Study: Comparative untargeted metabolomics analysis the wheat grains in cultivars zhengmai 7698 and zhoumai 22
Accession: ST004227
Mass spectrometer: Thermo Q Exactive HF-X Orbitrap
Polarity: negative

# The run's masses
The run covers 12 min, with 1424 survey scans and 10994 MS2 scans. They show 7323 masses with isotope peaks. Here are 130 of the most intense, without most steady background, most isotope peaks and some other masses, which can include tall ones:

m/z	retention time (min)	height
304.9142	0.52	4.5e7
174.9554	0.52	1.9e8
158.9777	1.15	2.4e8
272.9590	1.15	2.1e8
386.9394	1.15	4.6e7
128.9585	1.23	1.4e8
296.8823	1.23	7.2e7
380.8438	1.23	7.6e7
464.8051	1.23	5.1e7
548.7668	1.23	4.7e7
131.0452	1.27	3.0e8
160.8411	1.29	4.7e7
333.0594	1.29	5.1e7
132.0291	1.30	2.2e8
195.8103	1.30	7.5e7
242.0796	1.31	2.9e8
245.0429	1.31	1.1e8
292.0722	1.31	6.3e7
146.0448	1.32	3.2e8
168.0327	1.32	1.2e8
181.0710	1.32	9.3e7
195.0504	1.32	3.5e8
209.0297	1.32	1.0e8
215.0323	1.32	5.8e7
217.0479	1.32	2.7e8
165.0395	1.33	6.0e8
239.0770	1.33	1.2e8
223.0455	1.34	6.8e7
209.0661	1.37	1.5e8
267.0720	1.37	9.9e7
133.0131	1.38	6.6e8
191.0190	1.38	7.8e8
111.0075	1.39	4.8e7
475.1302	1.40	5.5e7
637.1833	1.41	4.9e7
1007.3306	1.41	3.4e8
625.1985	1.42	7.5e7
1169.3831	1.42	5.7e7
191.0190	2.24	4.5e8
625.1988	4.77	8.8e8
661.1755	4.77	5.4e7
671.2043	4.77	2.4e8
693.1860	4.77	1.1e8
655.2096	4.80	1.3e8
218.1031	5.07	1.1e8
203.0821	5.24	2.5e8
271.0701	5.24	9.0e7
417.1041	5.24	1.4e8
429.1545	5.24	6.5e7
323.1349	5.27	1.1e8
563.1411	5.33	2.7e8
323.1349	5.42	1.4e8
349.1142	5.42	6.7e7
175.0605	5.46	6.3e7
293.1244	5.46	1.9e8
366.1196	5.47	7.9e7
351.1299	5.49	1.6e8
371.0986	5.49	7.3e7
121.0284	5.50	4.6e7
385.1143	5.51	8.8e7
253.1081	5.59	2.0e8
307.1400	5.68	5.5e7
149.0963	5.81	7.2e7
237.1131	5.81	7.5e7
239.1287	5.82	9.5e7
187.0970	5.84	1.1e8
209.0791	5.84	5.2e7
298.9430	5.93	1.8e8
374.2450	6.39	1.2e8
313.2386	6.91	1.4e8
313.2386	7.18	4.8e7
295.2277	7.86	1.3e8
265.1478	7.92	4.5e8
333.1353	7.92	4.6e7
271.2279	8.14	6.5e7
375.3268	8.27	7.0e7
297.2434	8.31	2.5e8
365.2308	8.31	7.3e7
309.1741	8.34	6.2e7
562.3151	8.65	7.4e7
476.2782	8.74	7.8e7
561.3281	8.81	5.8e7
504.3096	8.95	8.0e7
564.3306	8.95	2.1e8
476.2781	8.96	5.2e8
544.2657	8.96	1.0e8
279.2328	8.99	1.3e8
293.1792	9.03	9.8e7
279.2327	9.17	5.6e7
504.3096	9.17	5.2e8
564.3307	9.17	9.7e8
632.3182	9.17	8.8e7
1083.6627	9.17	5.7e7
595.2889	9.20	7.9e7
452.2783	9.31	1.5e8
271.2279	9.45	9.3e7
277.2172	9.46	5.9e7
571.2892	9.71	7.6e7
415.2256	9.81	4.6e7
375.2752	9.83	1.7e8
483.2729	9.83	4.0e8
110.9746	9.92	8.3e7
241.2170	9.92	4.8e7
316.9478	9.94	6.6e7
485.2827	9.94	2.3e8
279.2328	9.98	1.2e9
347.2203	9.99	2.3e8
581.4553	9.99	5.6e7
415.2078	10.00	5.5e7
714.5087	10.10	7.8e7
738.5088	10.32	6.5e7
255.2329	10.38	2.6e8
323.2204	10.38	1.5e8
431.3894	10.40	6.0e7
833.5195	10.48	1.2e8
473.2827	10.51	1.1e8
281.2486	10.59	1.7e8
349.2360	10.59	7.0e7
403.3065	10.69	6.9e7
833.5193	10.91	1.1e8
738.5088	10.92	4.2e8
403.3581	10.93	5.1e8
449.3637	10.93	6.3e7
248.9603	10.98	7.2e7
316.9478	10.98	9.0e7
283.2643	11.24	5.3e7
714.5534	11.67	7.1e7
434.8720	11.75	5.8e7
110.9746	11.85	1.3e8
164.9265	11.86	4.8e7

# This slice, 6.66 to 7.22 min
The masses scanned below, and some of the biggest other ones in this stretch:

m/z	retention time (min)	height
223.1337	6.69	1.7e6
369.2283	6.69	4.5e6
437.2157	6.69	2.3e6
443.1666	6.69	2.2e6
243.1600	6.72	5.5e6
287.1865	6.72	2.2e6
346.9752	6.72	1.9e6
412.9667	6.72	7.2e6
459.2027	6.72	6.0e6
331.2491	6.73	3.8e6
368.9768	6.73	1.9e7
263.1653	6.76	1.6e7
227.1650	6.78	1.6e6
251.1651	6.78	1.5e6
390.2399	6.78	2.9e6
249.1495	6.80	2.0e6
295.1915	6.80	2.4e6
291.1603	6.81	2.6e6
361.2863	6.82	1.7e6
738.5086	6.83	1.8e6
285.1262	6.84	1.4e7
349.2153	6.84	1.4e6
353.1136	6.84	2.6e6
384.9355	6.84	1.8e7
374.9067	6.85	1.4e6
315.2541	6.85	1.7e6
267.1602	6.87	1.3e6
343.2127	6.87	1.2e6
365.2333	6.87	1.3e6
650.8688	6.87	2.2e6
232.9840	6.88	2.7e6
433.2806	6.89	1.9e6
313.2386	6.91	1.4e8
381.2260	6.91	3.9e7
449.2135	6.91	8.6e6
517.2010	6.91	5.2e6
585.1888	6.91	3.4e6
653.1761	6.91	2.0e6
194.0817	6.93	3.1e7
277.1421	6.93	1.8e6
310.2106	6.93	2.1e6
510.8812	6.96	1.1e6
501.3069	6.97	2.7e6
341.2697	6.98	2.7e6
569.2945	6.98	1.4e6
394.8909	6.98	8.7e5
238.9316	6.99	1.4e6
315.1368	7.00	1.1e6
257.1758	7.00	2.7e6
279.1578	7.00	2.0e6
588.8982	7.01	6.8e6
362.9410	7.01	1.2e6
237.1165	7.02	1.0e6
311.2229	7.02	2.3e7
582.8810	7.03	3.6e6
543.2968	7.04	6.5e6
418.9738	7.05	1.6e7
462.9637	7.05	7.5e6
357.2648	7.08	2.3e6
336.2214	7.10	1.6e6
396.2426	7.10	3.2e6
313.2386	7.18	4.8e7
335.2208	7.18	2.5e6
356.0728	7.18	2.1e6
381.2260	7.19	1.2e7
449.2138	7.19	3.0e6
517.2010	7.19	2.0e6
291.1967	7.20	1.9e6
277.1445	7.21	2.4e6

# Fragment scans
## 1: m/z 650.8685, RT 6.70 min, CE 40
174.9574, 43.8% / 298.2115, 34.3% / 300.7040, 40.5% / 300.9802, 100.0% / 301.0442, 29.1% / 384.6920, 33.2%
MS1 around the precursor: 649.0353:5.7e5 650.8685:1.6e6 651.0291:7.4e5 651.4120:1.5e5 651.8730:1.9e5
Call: Likely inorganic or metal-containing ion. Confidence 0.65.

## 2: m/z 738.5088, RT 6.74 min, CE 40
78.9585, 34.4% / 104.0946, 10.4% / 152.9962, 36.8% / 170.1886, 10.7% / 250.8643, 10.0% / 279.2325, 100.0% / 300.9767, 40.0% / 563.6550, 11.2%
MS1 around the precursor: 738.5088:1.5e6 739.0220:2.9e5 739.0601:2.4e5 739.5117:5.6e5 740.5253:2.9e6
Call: Ion formula C41H73NO8P-; adduct and structure open.

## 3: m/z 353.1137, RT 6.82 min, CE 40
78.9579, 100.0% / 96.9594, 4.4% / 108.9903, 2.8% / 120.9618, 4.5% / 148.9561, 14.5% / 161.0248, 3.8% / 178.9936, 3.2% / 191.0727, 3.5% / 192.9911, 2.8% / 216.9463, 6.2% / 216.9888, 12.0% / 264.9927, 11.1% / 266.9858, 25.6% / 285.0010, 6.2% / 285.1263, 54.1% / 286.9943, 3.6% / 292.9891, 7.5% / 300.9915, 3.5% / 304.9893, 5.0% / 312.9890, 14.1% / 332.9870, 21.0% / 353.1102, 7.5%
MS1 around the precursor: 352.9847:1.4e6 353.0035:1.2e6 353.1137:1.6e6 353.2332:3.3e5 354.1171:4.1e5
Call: Tentative composition C15H23NaO6P-. Another ion of the same compound would help confirm this. The spectrum may be mixed.

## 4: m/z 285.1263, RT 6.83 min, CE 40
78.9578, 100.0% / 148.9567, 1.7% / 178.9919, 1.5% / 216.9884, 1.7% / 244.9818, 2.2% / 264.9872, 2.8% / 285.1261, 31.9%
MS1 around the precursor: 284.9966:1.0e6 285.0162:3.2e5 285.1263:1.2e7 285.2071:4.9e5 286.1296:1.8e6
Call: C14H22O4P-; most likely C14H23O4P as [M-H]-. No structure assigned. Confidence 0.77.
Peak assignments:
  78.9578 O3P-
  285.1261 C14H22O4P- precursor
Chance of each structure for C14H23O4P [M-H]-:
  (4-octylphenyl) dihydrogen phosphate, CCCCCCCCc1ccc(OP(=O)(O)O)cc1 9%
  (2,4-ditert-butylphenyl) dihydrogen phosphate, CC(C)(C)c1ccc(OP(=O)(O)O)c(C(C)(C)C)c1 7%
  something else 84%

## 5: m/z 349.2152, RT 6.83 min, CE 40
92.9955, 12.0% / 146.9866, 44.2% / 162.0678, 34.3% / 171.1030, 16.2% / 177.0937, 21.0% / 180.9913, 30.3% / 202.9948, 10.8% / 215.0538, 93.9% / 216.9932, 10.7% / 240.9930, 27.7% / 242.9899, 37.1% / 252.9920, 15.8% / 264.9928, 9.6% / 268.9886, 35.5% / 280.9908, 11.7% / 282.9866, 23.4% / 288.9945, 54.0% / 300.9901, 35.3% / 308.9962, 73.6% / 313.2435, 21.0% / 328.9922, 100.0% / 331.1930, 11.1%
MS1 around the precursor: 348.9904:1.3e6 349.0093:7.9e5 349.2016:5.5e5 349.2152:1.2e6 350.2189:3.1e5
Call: Tentative composition C18H34ClO4-. Another ion of the same compound would help confirm this. Much of the strong signal is not assigned to this ion. The spectrum may be mixed.

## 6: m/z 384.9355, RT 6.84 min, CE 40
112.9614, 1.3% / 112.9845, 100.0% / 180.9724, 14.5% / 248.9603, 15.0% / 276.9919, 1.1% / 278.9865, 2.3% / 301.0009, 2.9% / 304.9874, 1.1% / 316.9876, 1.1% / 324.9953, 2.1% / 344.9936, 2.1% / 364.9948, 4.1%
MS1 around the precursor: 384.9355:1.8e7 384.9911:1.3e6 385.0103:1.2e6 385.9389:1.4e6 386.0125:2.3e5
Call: Reads as salt cluster ion (C6O6F9Na2-). Confidence 0.96.

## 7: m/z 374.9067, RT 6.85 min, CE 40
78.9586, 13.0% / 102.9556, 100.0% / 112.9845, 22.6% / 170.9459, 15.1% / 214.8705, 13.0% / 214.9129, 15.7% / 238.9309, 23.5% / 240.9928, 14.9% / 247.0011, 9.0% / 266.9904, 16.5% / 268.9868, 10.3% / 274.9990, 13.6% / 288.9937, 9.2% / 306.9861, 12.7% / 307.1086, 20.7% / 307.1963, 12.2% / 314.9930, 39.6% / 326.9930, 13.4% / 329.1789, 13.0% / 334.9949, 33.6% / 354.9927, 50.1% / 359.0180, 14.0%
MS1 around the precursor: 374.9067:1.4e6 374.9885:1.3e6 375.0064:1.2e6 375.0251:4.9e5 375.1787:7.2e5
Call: Reads as salt cluster ion (C5H5O10ClNa5-). Confidence 0.78. The spectrum may be mixed.

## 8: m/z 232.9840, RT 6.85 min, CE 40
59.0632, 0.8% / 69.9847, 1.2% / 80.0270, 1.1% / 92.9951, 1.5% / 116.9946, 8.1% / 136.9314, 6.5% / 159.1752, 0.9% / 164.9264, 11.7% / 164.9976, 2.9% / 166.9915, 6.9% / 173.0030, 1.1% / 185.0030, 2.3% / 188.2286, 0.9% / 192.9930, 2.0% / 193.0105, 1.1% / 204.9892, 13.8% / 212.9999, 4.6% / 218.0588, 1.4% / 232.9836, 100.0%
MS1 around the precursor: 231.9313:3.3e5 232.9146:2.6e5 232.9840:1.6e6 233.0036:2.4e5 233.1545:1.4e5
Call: Tentative composition C7F7O-.

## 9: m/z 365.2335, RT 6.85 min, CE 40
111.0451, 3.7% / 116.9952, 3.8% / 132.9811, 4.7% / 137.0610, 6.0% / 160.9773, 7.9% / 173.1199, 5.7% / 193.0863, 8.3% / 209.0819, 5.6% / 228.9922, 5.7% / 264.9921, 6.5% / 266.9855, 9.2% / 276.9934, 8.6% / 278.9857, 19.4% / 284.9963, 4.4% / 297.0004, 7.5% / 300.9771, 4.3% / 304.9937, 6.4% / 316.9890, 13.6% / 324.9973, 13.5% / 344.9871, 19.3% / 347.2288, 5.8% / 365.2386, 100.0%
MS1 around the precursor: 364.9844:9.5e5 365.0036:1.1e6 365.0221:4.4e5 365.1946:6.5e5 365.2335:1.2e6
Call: Unassigned. The spectrum may be mixed.

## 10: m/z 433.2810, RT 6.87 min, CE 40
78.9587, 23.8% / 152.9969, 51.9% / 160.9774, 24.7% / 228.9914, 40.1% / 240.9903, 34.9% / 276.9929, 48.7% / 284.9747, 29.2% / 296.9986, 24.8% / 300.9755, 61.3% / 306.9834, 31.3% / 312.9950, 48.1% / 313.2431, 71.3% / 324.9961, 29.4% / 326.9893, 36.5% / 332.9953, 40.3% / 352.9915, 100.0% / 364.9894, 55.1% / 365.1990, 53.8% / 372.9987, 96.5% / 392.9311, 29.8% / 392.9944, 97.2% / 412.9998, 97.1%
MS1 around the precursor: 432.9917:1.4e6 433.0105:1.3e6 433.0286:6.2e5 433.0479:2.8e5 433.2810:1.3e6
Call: Ion formula C22H41O8-; adduct and structure open. Another ion of the same compound would help confirm this. Much of the strong signal is not assigned to this ion. The spectrum may be mixed.

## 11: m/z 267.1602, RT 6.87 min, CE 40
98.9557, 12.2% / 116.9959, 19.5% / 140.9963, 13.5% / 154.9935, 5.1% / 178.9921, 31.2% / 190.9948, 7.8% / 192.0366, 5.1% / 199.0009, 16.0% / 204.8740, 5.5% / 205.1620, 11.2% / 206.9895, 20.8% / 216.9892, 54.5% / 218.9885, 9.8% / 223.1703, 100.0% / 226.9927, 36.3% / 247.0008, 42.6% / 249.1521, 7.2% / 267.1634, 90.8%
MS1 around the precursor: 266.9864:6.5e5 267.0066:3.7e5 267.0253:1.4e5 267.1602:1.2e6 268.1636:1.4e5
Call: Tentative composition C15H23O4-.

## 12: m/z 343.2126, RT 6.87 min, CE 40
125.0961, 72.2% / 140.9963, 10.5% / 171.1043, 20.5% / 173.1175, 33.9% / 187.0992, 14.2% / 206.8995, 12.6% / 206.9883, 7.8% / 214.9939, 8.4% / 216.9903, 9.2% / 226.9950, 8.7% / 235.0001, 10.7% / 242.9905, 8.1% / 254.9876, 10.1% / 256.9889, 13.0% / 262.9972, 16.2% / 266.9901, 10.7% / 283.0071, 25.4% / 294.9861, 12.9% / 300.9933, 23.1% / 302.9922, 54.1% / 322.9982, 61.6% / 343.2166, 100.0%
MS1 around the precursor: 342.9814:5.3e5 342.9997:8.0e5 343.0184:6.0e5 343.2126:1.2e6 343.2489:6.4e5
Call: No confident match or formula. The spectrum may be mixed.

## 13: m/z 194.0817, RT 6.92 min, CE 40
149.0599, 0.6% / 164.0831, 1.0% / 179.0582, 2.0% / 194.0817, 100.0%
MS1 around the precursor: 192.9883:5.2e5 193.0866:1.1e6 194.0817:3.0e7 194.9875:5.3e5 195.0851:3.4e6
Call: C10H12NO3-; most likely C10H13NO3 as [M-H]-. No structure assigned. Confidence 0.99.
Peak assignments:
  149.0599 C9H9O2-
  179.0582 C9H9NO3-•
  194.0817 C10H12NO3- precursor
Chance of each structure for C10H13NO3 [M-H]-:
  2-tert-butyl-4-nitrophenol, CC(C)(C)c1cc([N+](=O)[O-])ccc1O 15%
  something else 85%

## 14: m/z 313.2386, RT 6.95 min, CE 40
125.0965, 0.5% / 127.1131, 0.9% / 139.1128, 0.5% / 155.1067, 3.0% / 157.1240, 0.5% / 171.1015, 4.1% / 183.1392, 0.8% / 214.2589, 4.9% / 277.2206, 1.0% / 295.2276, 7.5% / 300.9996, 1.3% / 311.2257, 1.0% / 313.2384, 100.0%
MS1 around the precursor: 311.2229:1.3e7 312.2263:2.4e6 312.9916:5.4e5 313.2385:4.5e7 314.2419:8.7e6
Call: Unassigned.

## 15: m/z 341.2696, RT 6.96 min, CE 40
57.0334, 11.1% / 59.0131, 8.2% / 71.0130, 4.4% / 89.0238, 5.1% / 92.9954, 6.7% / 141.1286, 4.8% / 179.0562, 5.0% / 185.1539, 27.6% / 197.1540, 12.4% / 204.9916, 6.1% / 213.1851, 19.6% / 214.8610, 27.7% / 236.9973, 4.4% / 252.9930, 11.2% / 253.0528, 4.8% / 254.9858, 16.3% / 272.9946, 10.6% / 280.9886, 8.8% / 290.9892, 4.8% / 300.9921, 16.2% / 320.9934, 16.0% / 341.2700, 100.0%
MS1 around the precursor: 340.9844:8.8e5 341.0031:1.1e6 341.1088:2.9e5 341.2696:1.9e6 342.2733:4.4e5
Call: No confident match or formula. The spectrum may be mixed.

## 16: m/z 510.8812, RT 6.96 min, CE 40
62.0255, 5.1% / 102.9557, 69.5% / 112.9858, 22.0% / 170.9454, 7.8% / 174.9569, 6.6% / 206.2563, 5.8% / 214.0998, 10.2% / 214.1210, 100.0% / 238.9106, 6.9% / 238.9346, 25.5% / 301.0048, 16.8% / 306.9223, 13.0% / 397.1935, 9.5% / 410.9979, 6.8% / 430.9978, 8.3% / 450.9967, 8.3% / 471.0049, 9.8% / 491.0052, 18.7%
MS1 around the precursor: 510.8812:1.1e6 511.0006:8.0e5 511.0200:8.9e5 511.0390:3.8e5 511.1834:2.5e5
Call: Likely inorganic or metal-containing ion. This scan alone may not settle the call. Confidence 0.78. The spectrum may be mixed.

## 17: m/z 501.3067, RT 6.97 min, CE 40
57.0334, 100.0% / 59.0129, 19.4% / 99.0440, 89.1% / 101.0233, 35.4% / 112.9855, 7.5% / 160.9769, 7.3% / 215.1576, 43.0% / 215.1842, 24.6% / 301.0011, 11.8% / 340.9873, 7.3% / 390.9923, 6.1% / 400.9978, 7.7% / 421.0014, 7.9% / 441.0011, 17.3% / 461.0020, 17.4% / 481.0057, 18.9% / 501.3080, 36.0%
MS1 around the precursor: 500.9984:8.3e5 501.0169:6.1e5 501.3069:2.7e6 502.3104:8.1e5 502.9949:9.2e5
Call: C26H45O9-; most likely C26H46O9 as [M-H]-. No structure assigned. Confidence 0.74.
Peak assignments:
  57.0334 C3H5O-
  59.0129 C2H3O2-
  99.0440 C5H7O2-
  101.0233 C4H5O3-
  501.3080 C26H45O9- precursor

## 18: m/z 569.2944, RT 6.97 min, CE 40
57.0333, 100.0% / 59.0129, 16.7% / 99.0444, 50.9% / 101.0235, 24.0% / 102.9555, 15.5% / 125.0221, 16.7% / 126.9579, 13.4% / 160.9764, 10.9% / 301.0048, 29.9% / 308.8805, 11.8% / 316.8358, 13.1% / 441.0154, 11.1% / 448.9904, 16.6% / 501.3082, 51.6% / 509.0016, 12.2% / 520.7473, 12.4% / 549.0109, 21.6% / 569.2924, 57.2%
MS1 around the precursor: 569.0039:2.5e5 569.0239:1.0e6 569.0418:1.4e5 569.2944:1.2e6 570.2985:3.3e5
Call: Comes out with scan 17, and the two masses fit one molecule, C26H46O9, as [M-H]- there and [M-H+HCOONa]- here. The ion is then C27H46NaO11-.

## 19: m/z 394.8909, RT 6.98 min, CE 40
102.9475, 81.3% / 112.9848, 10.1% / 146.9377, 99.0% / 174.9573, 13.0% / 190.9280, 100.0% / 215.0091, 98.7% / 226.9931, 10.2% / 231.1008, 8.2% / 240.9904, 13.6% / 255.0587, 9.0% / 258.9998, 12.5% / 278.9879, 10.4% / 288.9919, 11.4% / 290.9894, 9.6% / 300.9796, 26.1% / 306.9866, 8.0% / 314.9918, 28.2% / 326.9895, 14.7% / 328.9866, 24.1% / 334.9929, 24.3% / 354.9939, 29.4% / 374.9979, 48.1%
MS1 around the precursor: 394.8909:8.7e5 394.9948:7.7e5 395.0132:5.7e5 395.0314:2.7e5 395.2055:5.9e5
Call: Likely inorganic or metal-containing ion. This scan alone may not settle the call. Confidence 0.78. The spectrum may be mixed.

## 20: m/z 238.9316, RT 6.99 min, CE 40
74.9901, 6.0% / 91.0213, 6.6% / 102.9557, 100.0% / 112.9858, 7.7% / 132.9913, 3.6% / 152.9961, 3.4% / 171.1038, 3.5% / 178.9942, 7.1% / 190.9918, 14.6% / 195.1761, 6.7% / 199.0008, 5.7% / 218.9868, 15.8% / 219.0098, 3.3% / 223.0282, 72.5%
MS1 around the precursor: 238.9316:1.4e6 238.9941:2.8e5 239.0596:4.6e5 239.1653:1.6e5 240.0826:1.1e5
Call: Reads as salt cluster ion (C3H3O6ClNa3-). Confidence 0.93.

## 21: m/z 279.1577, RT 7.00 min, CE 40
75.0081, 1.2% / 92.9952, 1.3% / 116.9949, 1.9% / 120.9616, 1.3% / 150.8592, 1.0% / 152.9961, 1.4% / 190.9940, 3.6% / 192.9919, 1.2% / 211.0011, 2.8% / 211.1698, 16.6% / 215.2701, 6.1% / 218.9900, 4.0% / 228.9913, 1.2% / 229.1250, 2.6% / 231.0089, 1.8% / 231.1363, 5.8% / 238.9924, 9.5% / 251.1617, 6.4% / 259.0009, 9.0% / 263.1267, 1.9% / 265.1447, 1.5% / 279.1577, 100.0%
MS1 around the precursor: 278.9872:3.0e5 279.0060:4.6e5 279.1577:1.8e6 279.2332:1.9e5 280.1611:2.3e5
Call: Tentative composition C16H23O4-.

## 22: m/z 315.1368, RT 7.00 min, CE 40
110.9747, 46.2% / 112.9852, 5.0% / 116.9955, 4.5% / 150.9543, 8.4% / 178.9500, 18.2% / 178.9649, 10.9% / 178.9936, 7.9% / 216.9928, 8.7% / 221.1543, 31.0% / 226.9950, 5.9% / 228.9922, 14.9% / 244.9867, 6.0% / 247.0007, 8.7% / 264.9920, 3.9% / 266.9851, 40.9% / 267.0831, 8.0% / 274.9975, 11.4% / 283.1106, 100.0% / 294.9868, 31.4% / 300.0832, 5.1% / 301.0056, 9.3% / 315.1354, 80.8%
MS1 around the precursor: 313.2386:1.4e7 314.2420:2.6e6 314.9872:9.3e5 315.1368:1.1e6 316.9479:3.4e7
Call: Tentative composition C16H24ClO4-. Another ion of the same compound would help confirm this. The spectrum may be mixed.

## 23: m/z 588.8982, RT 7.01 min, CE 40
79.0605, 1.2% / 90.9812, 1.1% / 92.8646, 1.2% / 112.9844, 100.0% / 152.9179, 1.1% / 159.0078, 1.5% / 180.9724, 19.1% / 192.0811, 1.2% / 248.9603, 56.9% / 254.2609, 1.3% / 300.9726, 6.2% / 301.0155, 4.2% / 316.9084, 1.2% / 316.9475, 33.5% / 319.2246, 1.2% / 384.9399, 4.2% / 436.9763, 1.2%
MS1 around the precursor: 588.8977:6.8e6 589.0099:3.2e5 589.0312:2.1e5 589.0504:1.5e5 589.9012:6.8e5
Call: Likely inorganic or metal-containing ion. Confidence 0.80.

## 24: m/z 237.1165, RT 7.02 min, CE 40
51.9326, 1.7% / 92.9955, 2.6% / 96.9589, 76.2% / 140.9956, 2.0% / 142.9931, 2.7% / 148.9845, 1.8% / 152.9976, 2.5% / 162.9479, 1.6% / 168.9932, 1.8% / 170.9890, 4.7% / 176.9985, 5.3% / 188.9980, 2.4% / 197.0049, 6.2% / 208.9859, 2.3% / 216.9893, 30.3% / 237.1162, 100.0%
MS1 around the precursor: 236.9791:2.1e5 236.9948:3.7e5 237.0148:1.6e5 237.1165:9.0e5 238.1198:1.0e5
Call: C10H21O4S-; most likely C10H22O4S as [M-H]-. No structure assigned. Confidence 0.98.
Peak assignments:
  96.9589 HO4S-
  237.1162 C10H21O4S- precursor
Chance of each structure for C10H22O4S [M-H]-:
  decyl hydrogen sulfate, CCCCCCCCCCOS(=O)(=O)O 24%
  decan-2-yl hydrogen sulfate, CCCCCCCCC(C)OS(=O)(=O)O 3%
  something else 73%

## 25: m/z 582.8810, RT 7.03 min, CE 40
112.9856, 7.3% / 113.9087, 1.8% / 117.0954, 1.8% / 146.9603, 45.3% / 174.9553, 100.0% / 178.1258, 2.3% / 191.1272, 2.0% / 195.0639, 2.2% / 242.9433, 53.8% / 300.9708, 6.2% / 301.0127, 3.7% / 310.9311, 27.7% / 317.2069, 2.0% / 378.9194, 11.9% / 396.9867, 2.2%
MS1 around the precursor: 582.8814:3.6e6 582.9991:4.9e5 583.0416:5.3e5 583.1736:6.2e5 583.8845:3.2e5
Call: Likely inorganic or metal-containing ion. Confidence 0.80.

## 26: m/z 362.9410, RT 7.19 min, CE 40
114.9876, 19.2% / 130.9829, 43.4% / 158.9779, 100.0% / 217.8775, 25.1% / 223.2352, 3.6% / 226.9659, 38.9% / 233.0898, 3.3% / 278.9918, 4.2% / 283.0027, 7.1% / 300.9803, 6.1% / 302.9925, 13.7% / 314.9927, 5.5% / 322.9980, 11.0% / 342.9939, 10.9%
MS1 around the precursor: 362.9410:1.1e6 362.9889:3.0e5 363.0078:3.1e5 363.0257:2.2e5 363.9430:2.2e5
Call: Likely inorganic or metal-containing ion. Confidence 0.80.

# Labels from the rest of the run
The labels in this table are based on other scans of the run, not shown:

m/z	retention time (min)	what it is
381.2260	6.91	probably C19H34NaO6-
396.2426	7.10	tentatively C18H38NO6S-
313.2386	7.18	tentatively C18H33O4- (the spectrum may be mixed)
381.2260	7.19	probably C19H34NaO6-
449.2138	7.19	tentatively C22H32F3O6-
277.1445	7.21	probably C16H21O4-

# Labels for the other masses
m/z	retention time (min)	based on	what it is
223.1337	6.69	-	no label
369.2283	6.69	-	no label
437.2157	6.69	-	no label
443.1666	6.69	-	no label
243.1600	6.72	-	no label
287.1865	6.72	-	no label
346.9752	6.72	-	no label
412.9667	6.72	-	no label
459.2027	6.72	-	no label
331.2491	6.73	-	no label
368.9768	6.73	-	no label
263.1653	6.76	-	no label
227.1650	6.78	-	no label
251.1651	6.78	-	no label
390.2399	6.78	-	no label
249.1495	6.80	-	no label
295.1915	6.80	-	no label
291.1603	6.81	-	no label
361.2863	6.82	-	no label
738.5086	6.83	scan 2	probably C41H73NO8P-
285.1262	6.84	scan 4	probably C14H23O4P [M-H]-
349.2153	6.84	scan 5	tentatively C18H34ClO4- (the spectrum may be mixed)
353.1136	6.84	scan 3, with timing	probably [M-H+HCOONa]- of the molecule that gives 285.1262 (C14H23O4P)
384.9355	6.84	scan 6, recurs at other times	probably a salt cluster ion (perhaps background, or a peak's tail)
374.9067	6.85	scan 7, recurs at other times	probably a salt cluster ion (perhaps background, or a peak's tail)
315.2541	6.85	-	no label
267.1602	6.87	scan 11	tentatively C15H23O4-
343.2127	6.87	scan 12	no label
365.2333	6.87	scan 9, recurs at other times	no label (perhaps background, or a peak's tail)
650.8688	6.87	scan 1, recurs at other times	probably an inorganic or metal-containing ion (perhaps background, or a peak's tail)
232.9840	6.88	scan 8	tentatively C7F7O-
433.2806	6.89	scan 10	probably C22H41O8- (the spectrum may be mixed)
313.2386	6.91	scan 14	no label
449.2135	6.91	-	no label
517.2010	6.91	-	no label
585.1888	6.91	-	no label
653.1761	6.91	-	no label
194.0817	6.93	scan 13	probably C10H13NO3 [M-H]-
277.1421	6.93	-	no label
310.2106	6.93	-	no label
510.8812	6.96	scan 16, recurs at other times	probably an inorganic or metal-containing ion (perhaps background, or a peak's tail)
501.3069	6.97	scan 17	probably C26H46O9 [M-H]-
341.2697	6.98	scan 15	no label
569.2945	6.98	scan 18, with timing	probably [M-H+HCOONa]- of the molecule that gives 501.3069 (C26H46O9)
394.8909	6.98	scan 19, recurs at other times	probably an inorganic or metal-containing ion (perhaps background, or a peak's tail)
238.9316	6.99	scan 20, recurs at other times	probably a salt cluster ion (perhaps background, or a peak's tail)
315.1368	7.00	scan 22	tentatively C16H24ClO4- (the spectrum may be mixed)
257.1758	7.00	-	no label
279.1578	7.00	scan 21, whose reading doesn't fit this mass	no label
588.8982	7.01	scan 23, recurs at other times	probably an inorganic or metal-containing ion (perhaps background, or a peak's tail)
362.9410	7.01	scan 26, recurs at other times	probably an inorganic or metal-containing ion (perhaps background, or a peak's tail)
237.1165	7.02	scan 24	probably C10H22O4S [M-H]-
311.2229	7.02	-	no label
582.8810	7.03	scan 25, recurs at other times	probably an inorganic or metal-containing ion (perhaps background, or a peak's tail)
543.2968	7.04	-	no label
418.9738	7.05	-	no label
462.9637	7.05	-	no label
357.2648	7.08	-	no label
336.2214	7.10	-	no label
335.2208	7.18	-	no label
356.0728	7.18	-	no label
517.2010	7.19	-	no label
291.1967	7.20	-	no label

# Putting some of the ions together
- At 6.84 min, 2 masses probably come from one molecule, C14H23O4P: 285.1262 [M-H]- and 353.1136 [M-H+HCOONa]-.
- At 6.97 min, 2 masses probably come from one molecule, C26H46O9: 501.3069 [M-H]- and 569.2945 [M-H+HCOONa]-.